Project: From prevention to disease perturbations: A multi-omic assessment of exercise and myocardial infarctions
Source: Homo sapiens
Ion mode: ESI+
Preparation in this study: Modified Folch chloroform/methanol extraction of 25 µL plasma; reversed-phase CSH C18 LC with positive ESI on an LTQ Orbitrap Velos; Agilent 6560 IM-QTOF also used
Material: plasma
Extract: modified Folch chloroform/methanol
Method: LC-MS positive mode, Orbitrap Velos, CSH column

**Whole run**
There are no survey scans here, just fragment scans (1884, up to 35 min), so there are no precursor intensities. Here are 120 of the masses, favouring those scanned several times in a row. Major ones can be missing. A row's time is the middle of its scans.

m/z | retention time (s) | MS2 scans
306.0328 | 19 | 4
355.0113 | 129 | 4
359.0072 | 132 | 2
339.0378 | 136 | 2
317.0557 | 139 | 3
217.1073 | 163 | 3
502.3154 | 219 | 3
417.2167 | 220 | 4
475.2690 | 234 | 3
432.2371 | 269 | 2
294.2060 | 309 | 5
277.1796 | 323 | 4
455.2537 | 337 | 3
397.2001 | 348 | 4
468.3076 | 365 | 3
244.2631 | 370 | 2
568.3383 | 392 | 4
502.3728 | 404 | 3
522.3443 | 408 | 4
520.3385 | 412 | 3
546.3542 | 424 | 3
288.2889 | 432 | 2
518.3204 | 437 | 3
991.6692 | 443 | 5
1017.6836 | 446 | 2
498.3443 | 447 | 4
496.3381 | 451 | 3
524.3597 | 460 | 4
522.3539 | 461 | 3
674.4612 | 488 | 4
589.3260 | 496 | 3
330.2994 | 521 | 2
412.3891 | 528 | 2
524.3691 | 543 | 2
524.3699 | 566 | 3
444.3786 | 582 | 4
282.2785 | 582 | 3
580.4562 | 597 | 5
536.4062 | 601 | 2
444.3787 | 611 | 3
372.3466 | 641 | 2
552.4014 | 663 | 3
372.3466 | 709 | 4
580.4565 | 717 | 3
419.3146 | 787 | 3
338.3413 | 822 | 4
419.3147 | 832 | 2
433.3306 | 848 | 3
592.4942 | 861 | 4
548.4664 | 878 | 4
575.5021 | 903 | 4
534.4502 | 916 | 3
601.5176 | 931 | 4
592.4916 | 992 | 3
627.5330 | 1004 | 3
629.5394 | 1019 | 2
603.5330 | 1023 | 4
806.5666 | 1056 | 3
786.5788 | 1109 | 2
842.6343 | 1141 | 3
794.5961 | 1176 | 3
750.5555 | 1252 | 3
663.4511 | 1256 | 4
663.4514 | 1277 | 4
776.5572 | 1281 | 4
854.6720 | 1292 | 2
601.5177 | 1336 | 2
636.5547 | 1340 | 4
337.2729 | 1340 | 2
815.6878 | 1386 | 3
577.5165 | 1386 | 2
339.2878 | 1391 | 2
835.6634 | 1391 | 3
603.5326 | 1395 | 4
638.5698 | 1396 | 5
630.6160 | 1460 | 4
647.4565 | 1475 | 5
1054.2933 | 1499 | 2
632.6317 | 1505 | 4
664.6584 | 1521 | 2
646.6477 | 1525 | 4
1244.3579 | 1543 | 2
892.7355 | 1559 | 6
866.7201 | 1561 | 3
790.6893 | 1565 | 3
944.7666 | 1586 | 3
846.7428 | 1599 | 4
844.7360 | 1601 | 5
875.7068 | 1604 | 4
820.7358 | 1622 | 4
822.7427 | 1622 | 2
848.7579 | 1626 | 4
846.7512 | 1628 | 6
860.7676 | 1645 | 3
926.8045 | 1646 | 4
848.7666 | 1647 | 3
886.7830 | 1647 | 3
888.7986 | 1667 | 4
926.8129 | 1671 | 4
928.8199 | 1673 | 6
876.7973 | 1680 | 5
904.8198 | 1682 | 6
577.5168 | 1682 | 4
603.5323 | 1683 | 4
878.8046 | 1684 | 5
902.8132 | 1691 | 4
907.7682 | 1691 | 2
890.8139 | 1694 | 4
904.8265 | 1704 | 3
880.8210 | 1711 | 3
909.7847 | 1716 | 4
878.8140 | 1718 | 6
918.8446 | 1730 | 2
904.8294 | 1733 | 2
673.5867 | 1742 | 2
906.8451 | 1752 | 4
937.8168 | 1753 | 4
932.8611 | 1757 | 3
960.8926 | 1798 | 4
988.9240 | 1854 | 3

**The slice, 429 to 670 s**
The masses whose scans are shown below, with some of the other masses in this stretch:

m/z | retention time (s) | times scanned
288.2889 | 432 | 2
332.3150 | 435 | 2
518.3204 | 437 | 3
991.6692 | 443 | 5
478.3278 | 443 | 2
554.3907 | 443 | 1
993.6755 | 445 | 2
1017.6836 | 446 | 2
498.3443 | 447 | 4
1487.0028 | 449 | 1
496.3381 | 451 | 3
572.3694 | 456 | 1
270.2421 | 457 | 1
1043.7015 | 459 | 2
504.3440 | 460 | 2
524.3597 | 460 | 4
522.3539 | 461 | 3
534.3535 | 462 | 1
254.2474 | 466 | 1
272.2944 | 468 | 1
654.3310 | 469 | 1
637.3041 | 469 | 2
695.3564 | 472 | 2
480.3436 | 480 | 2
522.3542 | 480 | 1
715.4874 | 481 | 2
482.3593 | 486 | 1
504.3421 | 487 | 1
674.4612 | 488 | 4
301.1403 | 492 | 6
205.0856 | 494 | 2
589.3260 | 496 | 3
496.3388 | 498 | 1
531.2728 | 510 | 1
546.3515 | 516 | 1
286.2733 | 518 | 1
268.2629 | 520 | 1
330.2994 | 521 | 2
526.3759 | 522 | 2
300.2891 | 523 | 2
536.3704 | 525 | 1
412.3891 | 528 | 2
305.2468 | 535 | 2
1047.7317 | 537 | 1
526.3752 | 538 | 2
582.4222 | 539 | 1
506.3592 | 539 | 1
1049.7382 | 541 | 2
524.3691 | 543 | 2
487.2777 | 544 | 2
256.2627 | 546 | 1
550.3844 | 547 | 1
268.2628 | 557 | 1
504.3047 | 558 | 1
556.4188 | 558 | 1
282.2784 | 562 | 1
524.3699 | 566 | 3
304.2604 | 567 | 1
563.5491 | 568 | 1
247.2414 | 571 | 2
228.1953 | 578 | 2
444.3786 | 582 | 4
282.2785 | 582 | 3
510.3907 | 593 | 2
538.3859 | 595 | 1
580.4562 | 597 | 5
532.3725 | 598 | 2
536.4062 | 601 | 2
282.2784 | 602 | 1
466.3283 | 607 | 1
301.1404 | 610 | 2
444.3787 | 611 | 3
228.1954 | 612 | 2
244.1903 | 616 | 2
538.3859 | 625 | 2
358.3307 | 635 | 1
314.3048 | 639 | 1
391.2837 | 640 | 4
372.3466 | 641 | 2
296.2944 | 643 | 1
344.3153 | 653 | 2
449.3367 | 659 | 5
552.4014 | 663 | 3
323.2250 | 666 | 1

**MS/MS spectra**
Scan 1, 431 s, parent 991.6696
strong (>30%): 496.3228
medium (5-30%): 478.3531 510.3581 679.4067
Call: Ion formula probably C48H101N2O14P2+. A better scan would help confirm this. Confidence 0.75.
Peak assignments: 478.3531 C28H48NO5+; 510.3581 C32H48NO4+; 679.4067 C29H65N2O11P2+

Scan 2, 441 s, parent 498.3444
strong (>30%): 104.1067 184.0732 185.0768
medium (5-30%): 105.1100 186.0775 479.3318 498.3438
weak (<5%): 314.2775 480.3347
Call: Ion formula probably C24H51NO7P+. What was isolated is the M+2 isotope of that ion. Confidence 0.85.

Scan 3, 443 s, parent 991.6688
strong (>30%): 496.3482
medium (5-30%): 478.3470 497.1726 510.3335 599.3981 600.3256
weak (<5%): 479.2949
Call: Composition C48H101N2O14P2+; not identified further. A better scan would help confirm this. Confidence 0.96.
Peak assignments: 478.3470 C35H44N+; 510.3335 C28H49NO5P+; 600.3256 C23H56NO12P2+

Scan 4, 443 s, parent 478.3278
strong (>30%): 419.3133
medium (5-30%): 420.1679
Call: Composition C24H49NO6P+; not identified further. A better scan would help confirm this.

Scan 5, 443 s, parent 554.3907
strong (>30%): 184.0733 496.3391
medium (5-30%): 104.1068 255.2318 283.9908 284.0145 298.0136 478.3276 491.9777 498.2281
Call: Ion formula probably C26H57N3O7P+. A better scan would help confirm this. Confidence 0.71.
Peak assignments: 104.1068 C5H14NO+; 184.0733 C5H15NO4P+; 255.2318 C16H31O2+; 478.3276 C24H49NO6P+ loss of C2H8N2O; 496.3391 C24H51NO7P+ loss of C2H6N2

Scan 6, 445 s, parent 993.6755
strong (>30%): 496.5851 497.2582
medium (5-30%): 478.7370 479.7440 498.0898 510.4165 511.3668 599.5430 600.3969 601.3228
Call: Composition C48H101N2O14P2+; not identified further. What was isolated is the M+2 isotope of that ion.

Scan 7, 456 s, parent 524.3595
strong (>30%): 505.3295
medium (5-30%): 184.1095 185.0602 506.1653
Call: Ion formula probably C26H53NO7P+. What was isolated is the M+2 isotope of that ion. Confidence 0.55.

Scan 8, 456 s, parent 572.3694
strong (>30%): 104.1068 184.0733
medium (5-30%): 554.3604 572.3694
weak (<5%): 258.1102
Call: LPC 22:4, C30H54NO7P, [M+H]+; lysophosphatidylcholine by its class-specific fragments. The chain is known only by its carbons and double bonds.
Peak assignments: 104.1068 C5H14NO+; 184.0733 C5H15NO4P+; 554.3604 C30H53NO6P+ loss of H2O; 572.3694 C30H55NO7P+ (precursor)

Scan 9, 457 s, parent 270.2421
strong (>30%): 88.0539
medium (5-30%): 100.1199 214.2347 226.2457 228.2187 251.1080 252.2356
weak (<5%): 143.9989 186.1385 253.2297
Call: Ion formula probably C16H32NO2+. Much of the strong signal is not assigned to this ion.

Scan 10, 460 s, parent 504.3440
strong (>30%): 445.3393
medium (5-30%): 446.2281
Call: Composition C26H51NO6P+; not identified further. A better scan would help confirm this.

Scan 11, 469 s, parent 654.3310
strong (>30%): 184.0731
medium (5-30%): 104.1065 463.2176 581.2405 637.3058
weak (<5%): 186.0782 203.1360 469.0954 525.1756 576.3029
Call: Formula candidates: C42H44N3O4+ 0.52. The first would be C42H43N3O4 as [M+H]+. Assuming C42H44N3O4+: fragments: 637.3058 C42H41N2O4+, 581.2405 C38H33N2O4+, 463.2176 C34H27N2+, 104.1065 C5H14NO+.

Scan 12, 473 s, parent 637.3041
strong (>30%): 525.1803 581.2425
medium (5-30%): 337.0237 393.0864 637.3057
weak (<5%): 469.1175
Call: Formula candidates: C29H49O15+ 0.86. The first would be C29H48O15 as [M+H]+. Assuming C29H49O15+: peaks explained: 581.2425 C25H41O15+, 525.1803 C21H33O15+, 469.1175 C17H25O15+, 393.0864 C11H21O15+. Losses from the precursor: C4H8 to 581.2425.

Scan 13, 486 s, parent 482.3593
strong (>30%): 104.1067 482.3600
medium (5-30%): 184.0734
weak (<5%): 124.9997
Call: Likely the lipid LPC O-16:0 (C24H52NO6P, [M+H]+). Confidence 0.84.
Peak assignments: 104.1067 C5H14NO+; 124.9997 C2H6O4P+; 184.0734 C5H15NO4P+; 482.3600 C24H53NO6P+ (precursor)

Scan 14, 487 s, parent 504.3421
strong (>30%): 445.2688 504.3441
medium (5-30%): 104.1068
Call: Elutes with scan 13, and together they fit one molecule, C24H52NO6P, as [M+H]+ there and [M+Na]+ here. Tentatively the lipid LPC O-16:0 (C24H52NO6P, [M+Na]+). Confidence 0.63.
Peak assignments: 104.1068 C5H14NO+; 445.2688 C21H43NaO6P+ loss of C3H9N; 504.3441 C24H52NNaO6P+ (precursor)

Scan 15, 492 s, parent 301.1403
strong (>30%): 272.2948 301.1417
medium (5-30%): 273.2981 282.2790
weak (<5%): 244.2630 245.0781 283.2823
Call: Composition C16H22NaO4+; not identified further. This ion alone may not settle the call.

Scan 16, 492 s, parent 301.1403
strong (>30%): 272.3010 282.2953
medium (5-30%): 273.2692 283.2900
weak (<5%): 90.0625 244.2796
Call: Composition C16H22NaO4+; not identified further. This ion alone may not settle the call. Much of the strong signal is not assigned to this ion.

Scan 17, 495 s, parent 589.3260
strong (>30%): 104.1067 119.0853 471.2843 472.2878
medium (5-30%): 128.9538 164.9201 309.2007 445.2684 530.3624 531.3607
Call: Formula candidates: C35H45N2O6+ 0.18. Low-mass fragments fit 119.0853 C9H11+, 104.1067 C5H14NO+.

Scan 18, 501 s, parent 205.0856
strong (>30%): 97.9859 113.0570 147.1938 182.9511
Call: Composition C12H13O3+; not identified further. A better scan would help confirm this.

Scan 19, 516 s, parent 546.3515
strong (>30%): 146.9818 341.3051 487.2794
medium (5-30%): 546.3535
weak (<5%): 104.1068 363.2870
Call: Likely the lipid LPC 18:0 (C26H54NO7P, [M+Na]+). Confidence 0.74.
Peak assignments: 146.9818 C2H5NaO4P+; 341.3051 C21H41O3+; 487.2794 C23H45NaO7P+ loss of C3H9N; 546.3535 C26H54NNaO7P+ (precursor)

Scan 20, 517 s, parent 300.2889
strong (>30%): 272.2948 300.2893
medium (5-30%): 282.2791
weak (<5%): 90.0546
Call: C18H38NO2+; most likely C18H37NO2 as [M+H]+. No structure assigned. Confidence 0.77.
Peak assignments: 272.2948 C17H38NO+ loss of CO; 282.2791 C18H36NO+ loss of H2O; 300.2893 C18H38NO2+ (precursor)

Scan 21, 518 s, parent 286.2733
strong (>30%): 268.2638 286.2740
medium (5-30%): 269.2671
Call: C17H36NO2+; most likely C17H35NO2 as [M+H]+. No structure assigned. Confidence 0.91.
Peak assignments: 268.2638 C17H34NO+ loss of H2O; 286.2740 C17H36NO2+ (precursor)

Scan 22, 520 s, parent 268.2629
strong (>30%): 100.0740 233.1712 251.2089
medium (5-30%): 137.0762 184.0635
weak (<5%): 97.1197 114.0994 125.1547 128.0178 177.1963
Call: Ion formula probably C17H34NO+. A better scan would help confirm this. Much of the strong signal is not assigned to this ion.

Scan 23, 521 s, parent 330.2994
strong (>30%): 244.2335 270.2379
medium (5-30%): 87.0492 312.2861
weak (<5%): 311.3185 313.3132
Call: Ion formula probably C19H40NO3+. Much of the strong signal is not assigned to this ion.

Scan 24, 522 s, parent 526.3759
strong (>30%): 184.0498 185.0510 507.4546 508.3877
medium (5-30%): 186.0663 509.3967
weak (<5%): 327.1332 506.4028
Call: Ion formula probably C26H55NO7P+. What was isolated is the M+2 isotope of that ion.

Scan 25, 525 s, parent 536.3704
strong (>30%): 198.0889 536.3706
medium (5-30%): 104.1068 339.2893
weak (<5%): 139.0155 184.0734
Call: Likely the lipid LPC 19:1 or its isomer PC O-19:1 (C27H54NO7P, [M+H]+). Confidence 0.83.
Peak assignments: 104.1068 C5H14NO+; 198.0889 C6H17NO4P+; 339.2893 C21H39O3+ loss of C6H16NO4P; 536.3706 C27H55NO7P+ (precursor)

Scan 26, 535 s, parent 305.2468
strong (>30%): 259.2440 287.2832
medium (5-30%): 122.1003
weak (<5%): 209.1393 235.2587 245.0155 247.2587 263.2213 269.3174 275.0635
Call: Composition C20H33O2+; not identified further. A better scan would help confirm this.

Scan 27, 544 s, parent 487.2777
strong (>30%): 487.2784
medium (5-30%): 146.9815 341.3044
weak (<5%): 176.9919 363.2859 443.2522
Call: C23H45NaO7P+; most likely C23H45O7P as [M+Na]+. No structure assigned. Confidence 0.90. Likely class: Glycerophospholipids.
Peak assignments: 146.9815 C2H5NaO4P+; 341.3044 C21H41O3+ loss of C2H4NaO4P; 443.2522 C21H41NaO6P+ loss of C2H4O; 487.2784 C23H45NaO7P+ (precursor)
Structure candidates for C23H45O7P [M+Na]+, most likely first: CCCCCCCCCCCCCCCCCC(=O)OCC(O)COP1(=O)OCCO1 (in silico), p=0.19; other, p=0.81

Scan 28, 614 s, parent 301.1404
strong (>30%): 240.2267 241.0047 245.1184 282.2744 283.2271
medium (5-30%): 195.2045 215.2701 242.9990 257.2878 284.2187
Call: Ion formula probably C16H22NaO4+.

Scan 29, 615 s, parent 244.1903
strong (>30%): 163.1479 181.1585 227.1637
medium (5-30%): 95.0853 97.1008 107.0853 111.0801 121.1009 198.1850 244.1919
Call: Composition C13H26NO3+; not identified further. Confidence 1.00.
Peak assignments: 95.0853 C7H11+ loss of C6H15NO3; 97.1008 C7H13+ loss of C6H13NO3; 107.0853 C8H11+; 111.0801 C7H11O+ loss of C6H15NO2; 121.1009 C9H13+; 163.1479 C12H19+; 181.1585 C12H21O+ loss of CH5NO2; 198.1850 C12H24NO+ loss of CH2O2; 227.1637 C13H23O3+ loss of NH3; 244.1919 C13H26NO3+ (precursor)

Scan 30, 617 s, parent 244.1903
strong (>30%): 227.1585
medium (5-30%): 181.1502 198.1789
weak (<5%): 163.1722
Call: Ion formula probably C13H26NO3+. Much of the strong signal is not assigned to this ion.

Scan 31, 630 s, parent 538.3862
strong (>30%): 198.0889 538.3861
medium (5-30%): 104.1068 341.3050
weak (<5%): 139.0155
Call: C27H57NO7P+; most likely C27H56NO7P as [M+H]+. No structure assigned. Confidence 0.87. Likely class: Glycerophospholipids.
Peak assignments: 104.1068 C5H14NO+; 198.0889 C6H17NO4P+; 341.3050 C21H41O3+ loss of C6H16NO4P; 538.3861 C27H57NO7P+ (precursor)
Structure candidates, most likely first: CCCCCCCCCCCCCCCCOCC(COP(=O)([O-])OCCC[N+](C)(C)C)OC(C)=O as [M+H]+, p=0.07; CCCCCCCCCCCCCCCCOCC(COP(=O)(OC)OCC[N+](C)(C)C)OC(C)=O as [M]+, p=0.04; CCCCCCCCCCCCCCCCCC(=O)OCC(O)COP(=O)([O-])OCCC[N+](C)(C)C as [M+H]+, p=0.04; other, p=0.85

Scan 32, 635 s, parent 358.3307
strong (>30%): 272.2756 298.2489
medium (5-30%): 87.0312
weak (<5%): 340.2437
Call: Composition C21H44NO3+; not identified further. Confidence 0.94.
Structure candidates for C21H40O3 [M+NH4]+, most likely first: 2-methoxyethyl (Z)-octadec-9-enoate, CCCCCCCCC=CCCCCCCCC(=O)OCCOC, p=0.07; 3-hydroxypropyl (E)-octadec-9-enoate, CCCCCCCCC=CCCCCCCCC(=O)OCCCO, p=0.03; other, p=0.90

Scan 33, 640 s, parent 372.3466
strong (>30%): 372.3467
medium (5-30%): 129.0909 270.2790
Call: Ion formula probably C22H46NO3+. A better scan would help confirm this. Confidence 0.86.
Peak assignments: 129.0909 C7H13O2+; 270.2790 C17H36NO+ loss of C5H10O2; 372.3467 C22H46NO3+ (precursor)

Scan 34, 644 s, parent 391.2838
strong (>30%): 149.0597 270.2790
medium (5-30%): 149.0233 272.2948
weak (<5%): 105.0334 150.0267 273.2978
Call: Composition C24H39O4+; not identified further. A better scan would help confirm this. Much of the strong signal is not assigned to this ion.

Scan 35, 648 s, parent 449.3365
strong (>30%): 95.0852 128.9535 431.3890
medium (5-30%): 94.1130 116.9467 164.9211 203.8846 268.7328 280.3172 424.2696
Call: Ion formula probably C26H45N2O4+. A better scan would help confirm this.

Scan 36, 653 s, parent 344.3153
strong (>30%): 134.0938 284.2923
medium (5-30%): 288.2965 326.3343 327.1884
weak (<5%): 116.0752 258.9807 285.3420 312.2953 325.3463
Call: Ion formula probably C20H42NO3+. A better scan would help confirm this.

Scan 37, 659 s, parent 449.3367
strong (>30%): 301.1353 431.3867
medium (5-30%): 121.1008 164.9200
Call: Ion formula probably C26H45N2O4+. A better scan would help confirm this.

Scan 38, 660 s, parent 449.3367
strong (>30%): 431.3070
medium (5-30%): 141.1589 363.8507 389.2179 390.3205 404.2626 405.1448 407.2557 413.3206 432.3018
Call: Ion formula probably C26H45N2O4+. A better scan would help confirm this.

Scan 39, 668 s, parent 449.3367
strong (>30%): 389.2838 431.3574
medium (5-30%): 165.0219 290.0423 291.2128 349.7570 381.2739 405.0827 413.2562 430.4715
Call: Ion formula probably C26H45N2O4+. A better scan would help confirm this. Much of the strong signal is not assigned to this ion.

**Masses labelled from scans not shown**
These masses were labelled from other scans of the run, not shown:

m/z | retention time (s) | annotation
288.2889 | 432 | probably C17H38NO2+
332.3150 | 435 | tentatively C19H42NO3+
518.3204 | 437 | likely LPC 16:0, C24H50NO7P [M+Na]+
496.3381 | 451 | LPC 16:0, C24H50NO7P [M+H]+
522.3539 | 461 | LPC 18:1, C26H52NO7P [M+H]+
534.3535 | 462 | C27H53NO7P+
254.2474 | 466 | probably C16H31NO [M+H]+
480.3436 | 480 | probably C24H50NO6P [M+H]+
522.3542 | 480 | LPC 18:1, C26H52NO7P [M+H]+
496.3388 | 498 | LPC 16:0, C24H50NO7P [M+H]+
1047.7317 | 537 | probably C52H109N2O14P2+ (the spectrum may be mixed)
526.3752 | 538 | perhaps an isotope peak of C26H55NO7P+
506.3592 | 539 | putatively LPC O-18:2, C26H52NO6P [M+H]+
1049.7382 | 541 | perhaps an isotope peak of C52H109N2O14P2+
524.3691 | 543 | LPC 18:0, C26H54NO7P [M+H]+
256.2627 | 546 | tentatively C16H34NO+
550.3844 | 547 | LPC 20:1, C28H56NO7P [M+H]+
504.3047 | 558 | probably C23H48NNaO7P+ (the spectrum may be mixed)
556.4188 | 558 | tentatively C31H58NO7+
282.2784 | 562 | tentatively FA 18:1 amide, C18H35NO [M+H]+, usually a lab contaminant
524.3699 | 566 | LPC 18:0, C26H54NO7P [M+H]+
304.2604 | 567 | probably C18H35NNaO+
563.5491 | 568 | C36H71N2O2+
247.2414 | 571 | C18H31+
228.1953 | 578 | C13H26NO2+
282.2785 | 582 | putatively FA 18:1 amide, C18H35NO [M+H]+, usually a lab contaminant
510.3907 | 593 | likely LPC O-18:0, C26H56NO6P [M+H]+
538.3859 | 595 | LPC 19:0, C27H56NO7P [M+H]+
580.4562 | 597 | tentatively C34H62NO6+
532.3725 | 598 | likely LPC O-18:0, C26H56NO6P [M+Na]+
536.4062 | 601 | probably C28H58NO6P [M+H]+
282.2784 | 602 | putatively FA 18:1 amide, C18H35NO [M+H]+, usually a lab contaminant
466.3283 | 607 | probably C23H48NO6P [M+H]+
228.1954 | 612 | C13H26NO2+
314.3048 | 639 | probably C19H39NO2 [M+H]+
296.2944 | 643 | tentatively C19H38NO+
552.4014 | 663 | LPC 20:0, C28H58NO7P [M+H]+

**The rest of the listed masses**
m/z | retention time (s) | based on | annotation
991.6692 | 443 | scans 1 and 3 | tentatively C48H101N2O14P2+
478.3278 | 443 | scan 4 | probably C24H49NO6P+
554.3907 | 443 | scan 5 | tentatively C26H57N3O7P+
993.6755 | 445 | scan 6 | perhaps an isotope peak of C48H101N2O14P2+
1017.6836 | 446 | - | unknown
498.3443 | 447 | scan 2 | perhaps an isotope peak of C24H51NO7P+
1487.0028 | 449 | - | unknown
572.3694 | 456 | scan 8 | LPC 22:4, C30H54NO7P [M+H]+
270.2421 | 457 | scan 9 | tentatively C16H32NO2+ (the spectrum may be mixed)
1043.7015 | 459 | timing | probably [2M+H]+ of the molecule that gives 522.3539 (LPC 18:1)
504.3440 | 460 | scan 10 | probably C26H51NO6P+
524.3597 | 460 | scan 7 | perhaps an isotope peak of C26H53NO7P+
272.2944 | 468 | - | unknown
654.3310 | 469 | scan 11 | unknown
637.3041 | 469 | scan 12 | unknown
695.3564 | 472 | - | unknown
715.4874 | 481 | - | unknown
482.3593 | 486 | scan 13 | likely LPC O-16:0, C24H52NO6P [M+H]+
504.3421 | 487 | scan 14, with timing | probably [M+Na]+ of the molecule that gives 482.3593 (likely LPC O-16:0)
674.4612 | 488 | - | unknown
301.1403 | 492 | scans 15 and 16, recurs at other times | probably C16H22NaO4+ (perhaps background, or a peak's tail)
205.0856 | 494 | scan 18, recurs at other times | probably C12H13O3+ (perhaps background, or a peak's tail)
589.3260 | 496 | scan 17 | unknown
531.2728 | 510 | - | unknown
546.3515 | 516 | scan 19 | likely LPC 18:0, C26H54NO7P [M+Na]+
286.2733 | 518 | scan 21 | probably C17H35NO2 [M+H]+
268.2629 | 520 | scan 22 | tentatively C17H34NO+ (the spectrum may be mixed)
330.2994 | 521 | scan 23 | tentatively C19H40NO3+ (the spectrum may be mixed)
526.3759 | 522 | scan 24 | perhaps an isotope peak of C26H55NO7P+
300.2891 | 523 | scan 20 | probably C18H37NO2 [M+H]+
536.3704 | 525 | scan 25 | likely LPC 19:1 or its isomer PC O-19:1, C27H54NO7P [M+H]+
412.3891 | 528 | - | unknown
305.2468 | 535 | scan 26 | probably C20H33O2+
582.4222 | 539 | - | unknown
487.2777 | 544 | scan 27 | probably C23H45O7P [M+Na]+
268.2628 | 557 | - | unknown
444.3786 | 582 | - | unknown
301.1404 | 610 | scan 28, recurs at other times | tentatively C16H22NaO4+ (perhaps background, or a peak's tail)
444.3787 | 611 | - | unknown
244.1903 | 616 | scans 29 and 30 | C13H26NO3+
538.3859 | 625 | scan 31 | probably C27H56NO7P [M+H]+
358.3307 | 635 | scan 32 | C21H44NO3+
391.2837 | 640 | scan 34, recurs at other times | probably C24H39O4+ (the spectrum may be mixed) (perhaps background, or a peak's tail)
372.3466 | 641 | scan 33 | tentatively C22H46NO3+
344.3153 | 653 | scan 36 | tentatively C20H42NO3+
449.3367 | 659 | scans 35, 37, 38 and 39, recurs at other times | tentatively C26H45N2O4+ (perhaps background, or a peak's tail)
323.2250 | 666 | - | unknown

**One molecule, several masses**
- At 461 s, 2 masses probably come from one molecule, LPC 18:1 (C26H52NO7P): 522.3539 [M+H]+ and 1043.7015 [2M+H]+.
- At 486 s, 2 masses probably come from one molecule, likely LPC O-16:0 (C24H52NO6P): 482.3593 [M+H]+ and 504.3421 [M+Na]+.